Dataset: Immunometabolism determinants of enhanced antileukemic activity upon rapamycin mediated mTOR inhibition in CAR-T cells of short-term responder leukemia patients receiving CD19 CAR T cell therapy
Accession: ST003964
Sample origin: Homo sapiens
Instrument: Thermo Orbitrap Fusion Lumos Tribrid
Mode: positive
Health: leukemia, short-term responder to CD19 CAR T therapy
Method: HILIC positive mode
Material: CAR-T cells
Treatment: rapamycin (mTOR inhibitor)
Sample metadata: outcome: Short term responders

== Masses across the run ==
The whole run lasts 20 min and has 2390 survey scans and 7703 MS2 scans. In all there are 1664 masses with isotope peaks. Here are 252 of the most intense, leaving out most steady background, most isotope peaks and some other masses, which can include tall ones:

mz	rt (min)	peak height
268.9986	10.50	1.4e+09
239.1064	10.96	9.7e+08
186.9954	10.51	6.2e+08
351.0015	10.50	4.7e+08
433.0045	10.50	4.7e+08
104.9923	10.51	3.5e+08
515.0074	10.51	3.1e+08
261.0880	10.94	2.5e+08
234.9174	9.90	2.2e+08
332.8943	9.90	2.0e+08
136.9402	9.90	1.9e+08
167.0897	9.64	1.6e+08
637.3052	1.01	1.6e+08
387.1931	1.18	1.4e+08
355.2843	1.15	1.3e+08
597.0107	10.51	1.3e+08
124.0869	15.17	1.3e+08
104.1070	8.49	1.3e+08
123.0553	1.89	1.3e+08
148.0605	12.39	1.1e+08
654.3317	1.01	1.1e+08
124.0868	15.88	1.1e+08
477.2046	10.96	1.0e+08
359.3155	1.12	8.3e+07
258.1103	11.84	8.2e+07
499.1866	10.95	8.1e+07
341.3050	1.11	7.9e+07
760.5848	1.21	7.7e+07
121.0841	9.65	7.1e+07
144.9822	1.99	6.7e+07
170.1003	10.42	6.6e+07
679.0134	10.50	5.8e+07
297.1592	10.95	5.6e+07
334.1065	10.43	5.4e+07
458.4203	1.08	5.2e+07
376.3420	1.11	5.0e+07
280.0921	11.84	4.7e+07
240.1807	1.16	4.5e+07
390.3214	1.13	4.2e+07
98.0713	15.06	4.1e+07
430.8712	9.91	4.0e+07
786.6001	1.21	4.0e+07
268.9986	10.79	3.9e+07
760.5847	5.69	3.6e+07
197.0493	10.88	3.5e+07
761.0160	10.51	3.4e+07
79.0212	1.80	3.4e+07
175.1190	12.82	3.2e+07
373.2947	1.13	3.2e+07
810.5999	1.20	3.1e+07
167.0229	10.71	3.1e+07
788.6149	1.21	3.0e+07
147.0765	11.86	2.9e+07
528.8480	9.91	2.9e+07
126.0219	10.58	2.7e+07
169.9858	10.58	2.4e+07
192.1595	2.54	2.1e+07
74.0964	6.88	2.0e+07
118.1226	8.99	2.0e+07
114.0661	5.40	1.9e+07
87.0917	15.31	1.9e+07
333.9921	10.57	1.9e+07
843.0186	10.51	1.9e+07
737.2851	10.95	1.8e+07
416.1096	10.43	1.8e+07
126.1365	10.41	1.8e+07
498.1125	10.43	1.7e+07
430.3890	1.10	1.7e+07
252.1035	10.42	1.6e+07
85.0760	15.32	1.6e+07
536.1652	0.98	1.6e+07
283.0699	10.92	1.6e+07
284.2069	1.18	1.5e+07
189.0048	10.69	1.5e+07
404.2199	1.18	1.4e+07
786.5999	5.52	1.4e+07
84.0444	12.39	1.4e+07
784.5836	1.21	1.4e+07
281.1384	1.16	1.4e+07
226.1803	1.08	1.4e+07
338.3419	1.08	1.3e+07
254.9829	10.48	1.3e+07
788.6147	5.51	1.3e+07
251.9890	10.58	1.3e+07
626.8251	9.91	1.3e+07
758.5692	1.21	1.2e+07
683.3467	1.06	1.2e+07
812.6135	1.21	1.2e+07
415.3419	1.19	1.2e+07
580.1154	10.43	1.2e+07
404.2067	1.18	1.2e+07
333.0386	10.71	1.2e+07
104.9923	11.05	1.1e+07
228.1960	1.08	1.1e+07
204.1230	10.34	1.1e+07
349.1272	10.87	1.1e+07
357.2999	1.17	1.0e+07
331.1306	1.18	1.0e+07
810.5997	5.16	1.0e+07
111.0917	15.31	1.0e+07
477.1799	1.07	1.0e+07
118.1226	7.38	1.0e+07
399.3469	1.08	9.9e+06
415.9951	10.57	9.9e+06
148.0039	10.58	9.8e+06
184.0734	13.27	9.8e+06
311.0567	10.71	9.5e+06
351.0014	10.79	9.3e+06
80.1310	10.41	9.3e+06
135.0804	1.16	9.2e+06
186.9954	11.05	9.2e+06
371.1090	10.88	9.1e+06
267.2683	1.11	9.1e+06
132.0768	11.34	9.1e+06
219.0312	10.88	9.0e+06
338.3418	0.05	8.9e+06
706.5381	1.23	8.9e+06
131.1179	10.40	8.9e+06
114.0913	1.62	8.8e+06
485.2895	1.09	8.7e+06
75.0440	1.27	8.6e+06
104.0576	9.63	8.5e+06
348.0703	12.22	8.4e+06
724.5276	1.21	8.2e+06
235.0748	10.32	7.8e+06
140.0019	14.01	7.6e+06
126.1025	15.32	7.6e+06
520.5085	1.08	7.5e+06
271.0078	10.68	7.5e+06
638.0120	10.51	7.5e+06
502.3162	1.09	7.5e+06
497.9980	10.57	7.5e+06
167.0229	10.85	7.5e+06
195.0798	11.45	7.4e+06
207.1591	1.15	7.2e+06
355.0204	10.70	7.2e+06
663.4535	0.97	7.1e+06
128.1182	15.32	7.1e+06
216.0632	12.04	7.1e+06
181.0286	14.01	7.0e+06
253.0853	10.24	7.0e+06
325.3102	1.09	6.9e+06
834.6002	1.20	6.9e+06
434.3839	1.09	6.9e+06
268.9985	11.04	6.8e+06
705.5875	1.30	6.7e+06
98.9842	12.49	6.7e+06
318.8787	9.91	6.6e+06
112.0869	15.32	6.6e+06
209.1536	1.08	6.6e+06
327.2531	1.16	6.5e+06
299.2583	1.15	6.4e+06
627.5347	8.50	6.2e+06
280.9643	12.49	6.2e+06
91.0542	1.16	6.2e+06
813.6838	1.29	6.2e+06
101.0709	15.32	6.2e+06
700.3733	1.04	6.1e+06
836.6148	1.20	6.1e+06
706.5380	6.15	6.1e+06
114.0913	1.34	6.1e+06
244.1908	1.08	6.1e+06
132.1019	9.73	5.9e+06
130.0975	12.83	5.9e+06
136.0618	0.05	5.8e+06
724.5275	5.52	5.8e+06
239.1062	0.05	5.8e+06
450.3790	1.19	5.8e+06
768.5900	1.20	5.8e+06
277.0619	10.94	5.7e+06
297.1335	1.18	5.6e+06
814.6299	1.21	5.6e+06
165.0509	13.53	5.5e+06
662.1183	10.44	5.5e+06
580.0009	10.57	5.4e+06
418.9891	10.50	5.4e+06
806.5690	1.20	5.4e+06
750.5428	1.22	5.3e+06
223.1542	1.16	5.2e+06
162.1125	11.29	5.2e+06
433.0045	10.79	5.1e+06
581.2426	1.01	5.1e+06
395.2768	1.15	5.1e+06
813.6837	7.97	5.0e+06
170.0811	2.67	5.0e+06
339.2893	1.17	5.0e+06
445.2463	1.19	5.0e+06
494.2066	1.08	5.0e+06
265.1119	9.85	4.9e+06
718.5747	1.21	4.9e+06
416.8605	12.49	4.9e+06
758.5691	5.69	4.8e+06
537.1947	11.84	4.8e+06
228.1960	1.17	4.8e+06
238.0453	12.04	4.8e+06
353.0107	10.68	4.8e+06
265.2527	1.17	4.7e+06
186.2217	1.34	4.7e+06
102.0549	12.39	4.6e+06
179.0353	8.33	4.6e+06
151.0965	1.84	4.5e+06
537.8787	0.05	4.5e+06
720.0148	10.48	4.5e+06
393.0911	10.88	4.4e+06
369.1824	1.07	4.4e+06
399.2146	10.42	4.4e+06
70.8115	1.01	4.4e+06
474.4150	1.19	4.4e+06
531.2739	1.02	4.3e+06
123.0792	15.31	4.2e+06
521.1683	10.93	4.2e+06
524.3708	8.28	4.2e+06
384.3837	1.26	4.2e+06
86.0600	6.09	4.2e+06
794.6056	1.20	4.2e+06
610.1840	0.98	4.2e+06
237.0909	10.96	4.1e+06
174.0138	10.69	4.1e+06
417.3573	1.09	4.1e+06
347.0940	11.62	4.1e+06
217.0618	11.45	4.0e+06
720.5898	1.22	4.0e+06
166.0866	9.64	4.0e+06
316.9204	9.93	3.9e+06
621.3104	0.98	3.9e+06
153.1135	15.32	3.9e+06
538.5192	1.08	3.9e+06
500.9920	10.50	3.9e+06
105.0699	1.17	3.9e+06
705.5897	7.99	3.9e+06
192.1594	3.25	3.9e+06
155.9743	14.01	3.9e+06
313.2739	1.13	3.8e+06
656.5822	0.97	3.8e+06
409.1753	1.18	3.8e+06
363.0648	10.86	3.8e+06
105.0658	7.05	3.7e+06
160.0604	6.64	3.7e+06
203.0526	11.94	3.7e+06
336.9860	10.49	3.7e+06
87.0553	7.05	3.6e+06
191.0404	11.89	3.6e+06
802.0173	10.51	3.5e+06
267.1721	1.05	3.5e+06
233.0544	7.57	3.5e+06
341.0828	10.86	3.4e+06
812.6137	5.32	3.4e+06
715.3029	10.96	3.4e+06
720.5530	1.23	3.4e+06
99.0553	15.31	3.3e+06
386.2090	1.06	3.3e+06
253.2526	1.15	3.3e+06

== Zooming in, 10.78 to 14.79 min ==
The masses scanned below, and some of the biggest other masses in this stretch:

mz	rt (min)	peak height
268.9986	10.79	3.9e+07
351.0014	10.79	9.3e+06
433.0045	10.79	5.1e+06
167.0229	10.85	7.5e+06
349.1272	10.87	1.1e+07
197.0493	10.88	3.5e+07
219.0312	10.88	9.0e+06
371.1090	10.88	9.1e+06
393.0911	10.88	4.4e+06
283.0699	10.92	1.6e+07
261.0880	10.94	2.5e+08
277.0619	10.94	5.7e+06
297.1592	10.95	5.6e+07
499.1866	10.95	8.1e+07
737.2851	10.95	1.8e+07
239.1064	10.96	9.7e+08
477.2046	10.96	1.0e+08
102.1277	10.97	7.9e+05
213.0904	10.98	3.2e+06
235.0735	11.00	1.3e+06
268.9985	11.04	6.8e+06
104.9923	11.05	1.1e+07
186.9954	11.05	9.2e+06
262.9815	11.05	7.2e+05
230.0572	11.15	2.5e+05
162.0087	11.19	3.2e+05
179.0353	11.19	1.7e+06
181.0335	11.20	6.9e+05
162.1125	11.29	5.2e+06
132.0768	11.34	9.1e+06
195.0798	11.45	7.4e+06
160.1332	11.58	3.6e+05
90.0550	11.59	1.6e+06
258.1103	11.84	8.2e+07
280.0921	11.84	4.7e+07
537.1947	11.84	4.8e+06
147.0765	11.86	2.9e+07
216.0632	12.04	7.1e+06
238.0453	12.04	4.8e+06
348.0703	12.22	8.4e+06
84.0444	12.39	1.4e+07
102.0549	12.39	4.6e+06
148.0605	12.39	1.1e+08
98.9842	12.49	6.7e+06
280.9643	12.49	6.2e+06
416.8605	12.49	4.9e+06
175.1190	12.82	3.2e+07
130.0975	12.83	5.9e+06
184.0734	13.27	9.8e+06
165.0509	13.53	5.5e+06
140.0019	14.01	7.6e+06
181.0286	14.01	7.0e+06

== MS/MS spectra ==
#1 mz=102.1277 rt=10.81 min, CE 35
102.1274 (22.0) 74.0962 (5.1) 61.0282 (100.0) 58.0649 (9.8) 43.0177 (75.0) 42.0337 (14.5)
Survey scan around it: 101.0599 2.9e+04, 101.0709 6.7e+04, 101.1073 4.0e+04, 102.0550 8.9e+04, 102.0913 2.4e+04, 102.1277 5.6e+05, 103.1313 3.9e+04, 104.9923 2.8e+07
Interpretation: Composition C6H16N+; not identified further. Much of the strong signal is not assigned to this ion.

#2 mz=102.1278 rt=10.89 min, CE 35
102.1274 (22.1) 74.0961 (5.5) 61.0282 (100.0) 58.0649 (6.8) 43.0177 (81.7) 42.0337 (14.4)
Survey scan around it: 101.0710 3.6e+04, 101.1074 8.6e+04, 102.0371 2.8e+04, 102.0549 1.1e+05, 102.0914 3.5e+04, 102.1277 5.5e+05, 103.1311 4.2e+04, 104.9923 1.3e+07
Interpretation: Composition C6H16N+; not identified further. Much of the strong signal is not assigned to this ion.

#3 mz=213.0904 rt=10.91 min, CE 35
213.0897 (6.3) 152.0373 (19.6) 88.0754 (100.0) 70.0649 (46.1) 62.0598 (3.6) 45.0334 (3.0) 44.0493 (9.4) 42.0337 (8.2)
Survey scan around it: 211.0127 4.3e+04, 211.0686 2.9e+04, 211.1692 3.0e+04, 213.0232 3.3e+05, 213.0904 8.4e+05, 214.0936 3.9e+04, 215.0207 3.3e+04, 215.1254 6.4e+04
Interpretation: Likely 2-[2-(2-hydroxyethylamino)ethylamino]ethanesulfonic acid, O=S(=O)(O)CCNCCNCCO (C6H16N2O4S, [M+H]+). Estimated probability 0.75. Likely class: Organic sulfonic acids and derivatives.
Assigned peaks: 213.0897 = C6H17N2O4S+ precursor | 152.0373 = C4H10NO3S+ (C2H7NO lost) | 88.0754 = C4H10NO+ | 70.0649 = C4H8N+ | 44.0493 = C2H6N+ | 42.0337 = C2H4N+
Chance of each structure for C6H16N2O4S [M+H]+: 2-[2-(2-hydroxyethylamino)ethylamino]ethanesulfonic acid, O=S(=O)(O)CCNCCNCCO, p=75% | none of these, p=25%

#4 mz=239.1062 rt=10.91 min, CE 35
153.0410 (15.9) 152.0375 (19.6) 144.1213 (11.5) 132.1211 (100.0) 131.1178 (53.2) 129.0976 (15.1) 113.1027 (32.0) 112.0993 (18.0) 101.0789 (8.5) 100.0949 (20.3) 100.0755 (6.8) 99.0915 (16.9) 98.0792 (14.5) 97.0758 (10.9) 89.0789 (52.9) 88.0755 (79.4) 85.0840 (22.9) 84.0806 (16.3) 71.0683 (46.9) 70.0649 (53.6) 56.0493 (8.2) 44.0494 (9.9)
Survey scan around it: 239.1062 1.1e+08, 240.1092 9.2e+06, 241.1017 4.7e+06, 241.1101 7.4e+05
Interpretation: Composition C8H19N2O4S+; not identified further. Much of the strong signal is not assigned to this ion.

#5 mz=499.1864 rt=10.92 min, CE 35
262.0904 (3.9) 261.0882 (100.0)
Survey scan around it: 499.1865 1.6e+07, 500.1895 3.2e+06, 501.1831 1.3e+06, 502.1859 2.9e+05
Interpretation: Elutes with scan 4, and together they fit one molecule, C8H18N2O4S, as [M+H]+ there and [2M+Na]+ here. The ion is then C16H36N4NaO8S2+.

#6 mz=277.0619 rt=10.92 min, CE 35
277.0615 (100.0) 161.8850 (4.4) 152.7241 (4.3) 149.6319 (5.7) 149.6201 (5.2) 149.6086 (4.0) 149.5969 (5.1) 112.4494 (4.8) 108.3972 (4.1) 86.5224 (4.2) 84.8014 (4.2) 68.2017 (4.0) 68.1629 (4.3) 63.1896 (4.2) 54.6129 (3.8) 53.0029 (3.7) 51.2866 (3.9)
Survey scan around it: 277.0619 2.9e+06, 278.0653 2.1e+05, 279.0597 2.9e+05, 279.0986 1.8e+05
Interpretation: Elutes with scan 4, and together they fit one molecule, C8H18N2O4S, as [M+H]+ there and [M+K]+ here. So this ion is probably C8H18KN2O4S+.

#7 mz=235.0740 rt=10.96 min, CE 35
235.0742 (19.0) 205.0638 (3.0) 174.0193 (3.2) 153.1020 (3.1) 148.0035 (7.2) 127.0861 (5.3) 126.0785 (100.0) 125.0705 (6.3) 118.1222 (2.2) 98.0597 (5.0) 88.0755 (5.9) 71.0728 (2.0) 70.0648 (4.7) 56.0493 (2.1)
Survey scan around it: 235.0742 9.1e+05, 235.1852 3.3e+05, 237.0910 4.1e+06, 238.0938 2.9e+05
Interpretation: Small ions: 127.0861 C6H11N2O+, 125.0705 C6H9N2O+, 98.0597 C5H8NO+, 88.0755 C4H10NO+.

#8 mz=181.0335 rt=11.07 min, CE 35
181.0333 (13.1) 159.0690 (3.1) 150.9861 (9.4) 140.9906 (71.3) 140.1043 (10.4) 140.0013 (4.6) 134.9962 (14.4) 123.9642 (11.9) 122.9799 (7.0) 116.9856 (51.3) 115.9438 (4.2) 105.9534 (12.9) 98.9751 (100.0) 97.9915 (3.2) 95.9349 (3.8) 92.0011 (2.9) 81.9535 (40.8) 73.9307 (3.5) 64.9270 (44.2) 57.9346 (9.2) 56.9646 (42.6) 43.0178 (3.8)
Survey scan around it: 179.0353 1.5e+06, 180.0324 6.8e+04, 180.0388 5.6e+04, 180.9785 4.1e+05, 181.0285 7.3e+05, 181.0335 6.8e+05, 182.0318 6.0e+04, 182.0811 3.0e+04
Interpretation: Reads as inorganic or metal-containing ion. Estimated probability 0.80. The spectrum may be mixed.

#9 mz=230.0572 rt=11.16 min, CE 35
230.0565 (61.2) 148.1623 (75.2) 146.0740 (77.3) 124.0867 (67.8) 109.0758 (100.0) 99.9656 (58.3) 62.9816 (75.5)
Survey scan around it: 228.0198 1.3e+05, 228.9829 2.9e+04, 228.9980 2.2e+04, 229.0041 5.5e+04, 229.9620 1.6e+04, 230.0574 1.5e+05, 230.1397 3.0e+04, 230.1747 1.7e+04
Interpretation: Likely formula C6H13N3O3S ([M+Na]+, ion C6H13N3NaO3S+). Another ion of the same compound would help confirm this. Estimated probability 0.84.
Assigned peaks: 230.0565 = C6H13N3NaO3S+ precursor | 146.0740 = C5H12N3S+ (CHNaO3 lost) | 124.0867 = C6H10N3+ | 109.0758 = C6H9N2+

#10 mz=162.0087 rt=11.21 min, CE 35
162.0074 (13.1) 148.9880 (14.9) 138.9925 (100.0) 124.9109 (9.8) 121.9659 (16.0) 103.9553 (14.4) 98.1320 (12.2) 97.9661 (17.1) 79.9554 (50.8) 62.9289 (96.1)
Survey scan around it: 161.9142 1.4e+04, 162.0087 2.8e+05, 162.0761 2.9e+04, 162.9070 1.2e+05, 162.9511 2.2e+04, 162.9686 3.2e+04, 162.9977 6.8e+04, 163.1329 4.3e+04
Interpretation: Reads as inorganic or metal-containing ion. Estimated probability 0.80.

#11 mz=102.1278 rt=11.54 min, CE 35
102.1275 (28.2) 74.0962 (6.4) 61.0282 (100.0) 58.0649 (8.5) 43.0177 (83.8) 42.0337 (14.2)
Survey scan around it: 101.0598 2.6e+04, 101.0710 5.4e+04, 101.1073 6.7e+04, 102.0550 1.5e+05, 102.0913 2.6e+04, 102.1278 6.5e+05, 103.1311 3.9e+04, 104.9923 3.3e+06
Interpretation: Composition C6H16N+; not identified further. Much of the strong signal is not assigned to this ion.

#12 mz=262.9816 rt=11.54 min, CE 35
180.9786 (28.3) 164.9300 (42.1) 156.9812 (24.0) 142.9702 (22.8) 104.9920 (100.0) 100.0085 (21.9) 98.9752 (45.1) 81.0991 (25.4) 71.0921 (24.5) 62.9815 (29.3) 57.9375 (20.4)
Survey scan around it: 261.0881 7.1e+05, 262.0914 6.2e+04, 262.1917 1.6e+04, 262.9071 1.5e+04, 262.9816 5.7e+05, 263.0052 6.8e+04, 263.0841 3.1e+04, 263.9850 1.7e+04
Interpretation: Reads as inorganic or metal-containing ion. Estimated probability 0.80.

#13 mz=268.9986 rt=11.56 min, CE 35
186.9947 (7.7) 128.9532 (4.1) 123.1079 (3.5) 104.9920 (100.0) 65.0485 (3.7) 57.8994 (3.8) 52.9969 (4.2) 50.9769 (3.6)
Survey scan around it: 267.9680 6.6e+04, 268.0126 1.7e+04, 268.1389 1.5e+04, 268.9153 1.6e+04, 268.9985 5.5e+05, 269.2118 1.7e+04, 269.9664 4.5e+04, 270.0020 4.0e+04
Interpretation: Reads as salt cluster ion (C6H9O6Na4+). Estimated probability 0.97.

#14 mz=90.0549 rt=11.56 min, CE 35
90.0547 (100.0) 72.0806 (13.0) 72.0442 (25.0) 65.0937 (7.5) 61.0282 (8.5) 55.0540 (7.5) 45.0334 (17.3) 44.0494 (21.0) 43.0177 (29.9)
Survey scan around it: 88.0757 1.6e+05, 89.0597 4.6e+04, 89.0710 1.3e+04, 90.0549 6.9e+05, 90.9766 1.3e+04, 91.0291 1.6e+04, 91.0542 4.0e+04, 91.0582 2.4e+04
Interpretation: Tentative: beta-Alanine (C3H7NO2, [M+H]+), NCCC(=O)O, or a close isomer. Belongs to Organic acids and derivatives > Carboxylic acids and derivatives.
Assigned peaks: 90.0547 = C3H8NO2+ precursor | 72.0442 = C3H6NO+ (H2O lost) | 61.0282 = C2H5O2+ (CH3N lost) | 45.0334 = C2H5O+ (CH3NO lost) | 44.0494 = C2H6N+ (CH2O2 lost) | 43.0177 = C2H3O+ (CH5NO lost)

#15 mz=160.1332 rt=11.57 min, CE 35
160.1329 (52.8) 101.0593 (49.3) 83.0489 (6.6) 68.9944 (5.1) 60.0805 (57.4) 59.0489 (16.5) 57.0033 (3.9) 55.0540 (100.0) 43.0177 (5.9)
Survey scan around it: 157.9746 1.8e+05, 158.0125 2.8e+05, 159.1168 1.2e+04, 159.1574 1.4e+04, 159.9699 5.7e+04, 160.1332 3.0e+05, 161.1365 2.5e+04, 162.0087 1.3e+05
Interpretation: Composition C8H18NO2+; not identified further. Estimated probability 1.00.
Assigned peaks: 160.1329 = C8H18NO2+ precursor | 101.0593 = C5H9O2+ (C3H9N lost) | 83.0489 = C5H7O+ | 60.0805 = C3H10N+ | 59.0489 = C3H7O+ | 55.0540 = C4H7+ | 43.0177 = C2H3O+

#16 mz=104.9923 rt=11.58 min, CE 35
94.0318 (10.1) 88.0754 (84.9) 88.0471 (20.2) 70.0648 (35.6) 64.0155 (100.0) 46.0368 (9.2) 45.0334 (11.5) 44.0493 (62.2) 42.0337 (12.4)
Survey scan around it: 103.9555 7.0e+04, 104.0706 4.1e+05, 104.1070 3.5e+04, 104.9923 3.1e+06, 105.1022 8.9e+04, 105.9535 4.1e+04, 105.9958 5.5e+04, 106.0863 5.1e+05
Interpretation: No confident match or formula.

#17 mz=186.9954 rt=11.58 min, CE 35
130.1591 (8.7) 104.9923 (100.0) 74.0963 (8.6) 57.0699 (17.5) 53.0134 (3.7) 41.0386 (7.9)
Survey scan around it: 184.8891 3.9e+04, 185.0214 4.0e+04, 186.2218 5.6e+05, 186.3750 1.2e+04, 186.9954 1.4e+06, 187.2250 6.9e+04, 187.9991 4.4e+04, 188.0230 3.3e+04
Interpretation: Unassigned.

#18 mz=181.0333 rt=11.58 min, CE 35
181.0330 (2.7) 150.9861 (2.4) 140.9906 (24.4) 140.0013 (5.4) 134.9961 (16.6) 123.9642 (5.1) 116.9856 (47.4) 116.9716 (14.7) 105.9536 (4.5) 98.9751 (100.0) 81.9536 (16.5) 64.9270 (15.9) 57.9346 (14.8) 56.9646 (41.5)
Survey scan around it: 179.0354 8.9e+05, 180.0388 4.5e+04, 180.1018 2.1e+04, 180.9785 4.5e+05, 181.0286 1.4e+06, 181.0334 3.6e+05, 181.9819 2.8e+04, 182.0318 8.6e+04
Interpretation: Reads as inorganic or metal-containing ion. Estimated probability 0.80. The spectrum may be mixed.

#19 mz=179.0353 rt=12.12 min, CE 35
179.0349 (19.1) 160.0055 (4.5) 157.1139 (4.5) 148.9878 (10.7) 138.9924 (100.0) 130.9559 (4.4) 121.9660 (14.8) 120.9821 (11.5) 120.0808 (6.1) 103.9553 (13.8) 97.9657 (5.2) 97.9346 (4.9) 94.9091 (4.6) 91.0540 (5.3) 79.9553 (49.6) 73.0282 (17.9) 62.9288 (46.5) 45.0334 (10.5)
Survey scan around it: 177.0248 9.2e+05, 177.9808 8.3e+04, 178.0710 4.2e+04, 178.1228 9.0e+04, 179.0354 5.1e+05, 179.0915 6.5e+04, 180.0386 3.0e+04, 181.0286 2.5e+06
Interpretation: Small ions: 91.0540 C7H7+, 73.0282 C3H5O2+, 45.0334 C2H5O+.

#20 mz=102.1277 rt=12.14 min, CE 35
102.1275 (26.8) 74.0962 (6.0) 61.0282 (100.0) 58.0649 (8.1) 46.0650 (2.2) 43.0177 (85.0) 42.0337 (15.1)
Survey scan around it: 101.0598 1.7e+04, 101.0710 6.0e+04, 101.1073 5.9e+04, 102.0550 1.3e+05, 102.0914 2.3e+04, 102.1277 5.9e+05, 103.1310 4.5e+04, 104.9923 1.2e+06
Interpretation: Composition C6H16N+; not identified further. Much of the strong signal is not assigned to this ion.

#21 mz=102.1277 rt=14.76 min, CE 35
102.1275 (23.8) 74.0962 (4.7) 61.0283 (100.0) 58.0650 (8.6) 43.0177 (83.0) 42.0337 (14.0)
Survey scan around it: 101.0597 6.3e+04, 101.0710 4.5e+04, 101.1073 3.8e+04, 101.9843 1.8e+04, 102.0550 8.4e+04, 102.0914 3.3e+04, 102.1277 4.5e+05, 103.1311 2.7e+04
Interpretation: Composition C6H16N+; not identified further. Much of the strong signal is not assigned to this ion.

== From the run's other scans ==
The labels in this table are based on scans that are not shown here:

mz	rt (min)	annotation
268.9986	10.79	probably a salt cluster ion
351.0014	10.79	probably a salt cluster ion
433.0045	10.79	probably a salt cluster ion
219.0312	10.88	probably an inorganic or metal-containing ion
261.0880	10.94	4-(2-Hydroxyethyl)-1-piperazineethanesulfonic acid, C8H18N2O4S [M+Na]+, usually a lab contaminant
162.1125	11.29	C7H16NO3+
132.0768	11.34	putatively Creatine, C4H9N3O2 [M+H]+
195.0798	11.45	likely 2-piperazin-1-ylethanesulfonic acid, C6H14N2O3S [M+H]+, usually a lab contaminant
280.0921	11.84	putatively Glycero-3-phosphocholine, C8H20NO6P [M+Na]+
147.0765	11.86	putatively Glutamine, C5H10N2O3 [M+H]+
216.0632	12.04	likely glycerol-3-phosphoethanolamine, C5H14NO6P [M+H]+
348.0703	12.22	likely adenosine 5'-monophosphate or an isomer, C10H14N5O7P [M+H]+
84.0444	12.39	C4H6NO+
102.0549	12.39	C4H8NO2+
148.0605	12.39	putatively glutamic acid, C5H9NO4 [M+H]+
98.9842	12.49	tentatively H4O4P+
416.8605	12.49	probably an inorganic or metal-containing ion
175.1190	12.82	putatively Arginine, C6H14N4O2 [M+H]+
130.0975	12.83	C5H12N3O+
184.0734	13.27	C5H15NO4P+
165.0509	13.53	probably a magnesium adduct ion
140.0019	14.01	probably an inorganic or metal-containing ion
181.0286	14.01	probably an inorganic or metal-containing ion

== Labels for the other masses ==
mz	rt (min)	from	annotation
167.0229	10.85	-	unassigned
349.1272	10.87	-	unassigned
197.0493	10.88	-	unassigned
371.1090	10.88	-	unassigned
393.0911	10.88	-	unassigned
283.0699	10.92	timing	probably [M+2Na-H]+ of the molecule that gives 261.0880 (C8H18N2O4S), usually a lab contaminant
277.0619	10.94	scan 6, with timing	probably [M+K]+ of the molecule that gives 261.0880 (C8H18N2O4S), usually a lab contaminant
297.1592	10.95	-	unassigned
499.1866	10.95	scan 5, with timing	probably [2M+Na]+ of the molecule that gives 261.0880 (C8H18N2O4S), usually a lab contaminant
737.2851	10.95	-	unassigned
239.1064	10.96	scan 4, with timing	probably [M+H]+ of the molecule that gives 261.0880 (C8H18N2O4S), usually a lab contaminant
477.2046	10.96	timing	probably [2M+H]+ of the molecule that gives 261.0880 (C8H18N2O4S), usually a lab contaminant
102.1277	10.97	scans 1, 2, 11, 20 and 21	probably C6H16N+ (the spectrum may be mixed)
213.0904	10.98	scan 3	likely 2-[2-(2-hydroxyethylamino)ethylamino]ethanesulfonic acid, C6H16N2O4S [M+H]+, usually a lab contaminant
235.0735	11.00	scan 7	unassigned
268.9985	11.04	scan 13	probably a salt cluster ion
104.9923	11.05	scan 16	unassigned
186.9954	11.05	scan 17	unassigned
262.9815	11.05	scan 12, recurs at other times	probably an inorganic or metal-containing ion (perhaps background, or a peak's tail)
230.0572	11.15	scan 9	probably C6H13N3O3S [M+Na]+
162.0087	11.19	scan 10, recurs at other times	probably an inorganic or metal-containing ion (perhaps background, or a peak's tail)
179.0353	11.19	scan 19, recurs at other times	unassigned (perhaps background, or a peak's tail)
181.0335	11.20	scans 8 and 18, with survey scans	probably an isotope peak of 179.0353
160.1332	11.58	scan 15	C8H18NO2+
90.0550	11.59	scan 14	tentatively beta-Alanine or an isomer, C3H7NO2 [M+H]+
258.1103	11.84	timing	probably [M+H]+ of the molecule that gives 280.0921 (putatively Glycero-3-phosphocholine)
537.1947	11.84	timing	probably [2M+Na]+ of the molecule that gives 280.0921 (putatively Glycero-3-phosphocholine)
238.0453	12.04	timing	probably [M+Na]+ of the molecule that gives 216.0632 (likely glycerol-3-phosphoethanolamine)
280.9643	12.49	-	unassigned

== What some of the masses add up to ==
- At 10.94 min, 6 masses probably come from one molecule, 4-(2-Hydroxyethyl)-1-piperazineethanesulfonic acid (C8H18N2O4S), usually a lab contaminant: 261.0880 [M+Na]+, 239.1064 [M+H]+, 277.0619 [M+K]+, 283.0699 [M+2Na-H]+, 477.2046 [2M+H]+ and 499.1866 [2M+Na]+.
- At 11.84 min, 3 masses probably come from one molecule, putatively Glycero-3-phosphocholine (C8H20NO6P): 280.0921 [M+Na]+, 258.1103 [M+H]+ and 537.1947 [2M+Na]+.
- At 12.04 min, 2 masses probably come from one molecule, likely glycerol-3-phosphoethanolamine (C5H14NO6P): 216.0632 [M+H]+ and 238.0453 [M+Na]+.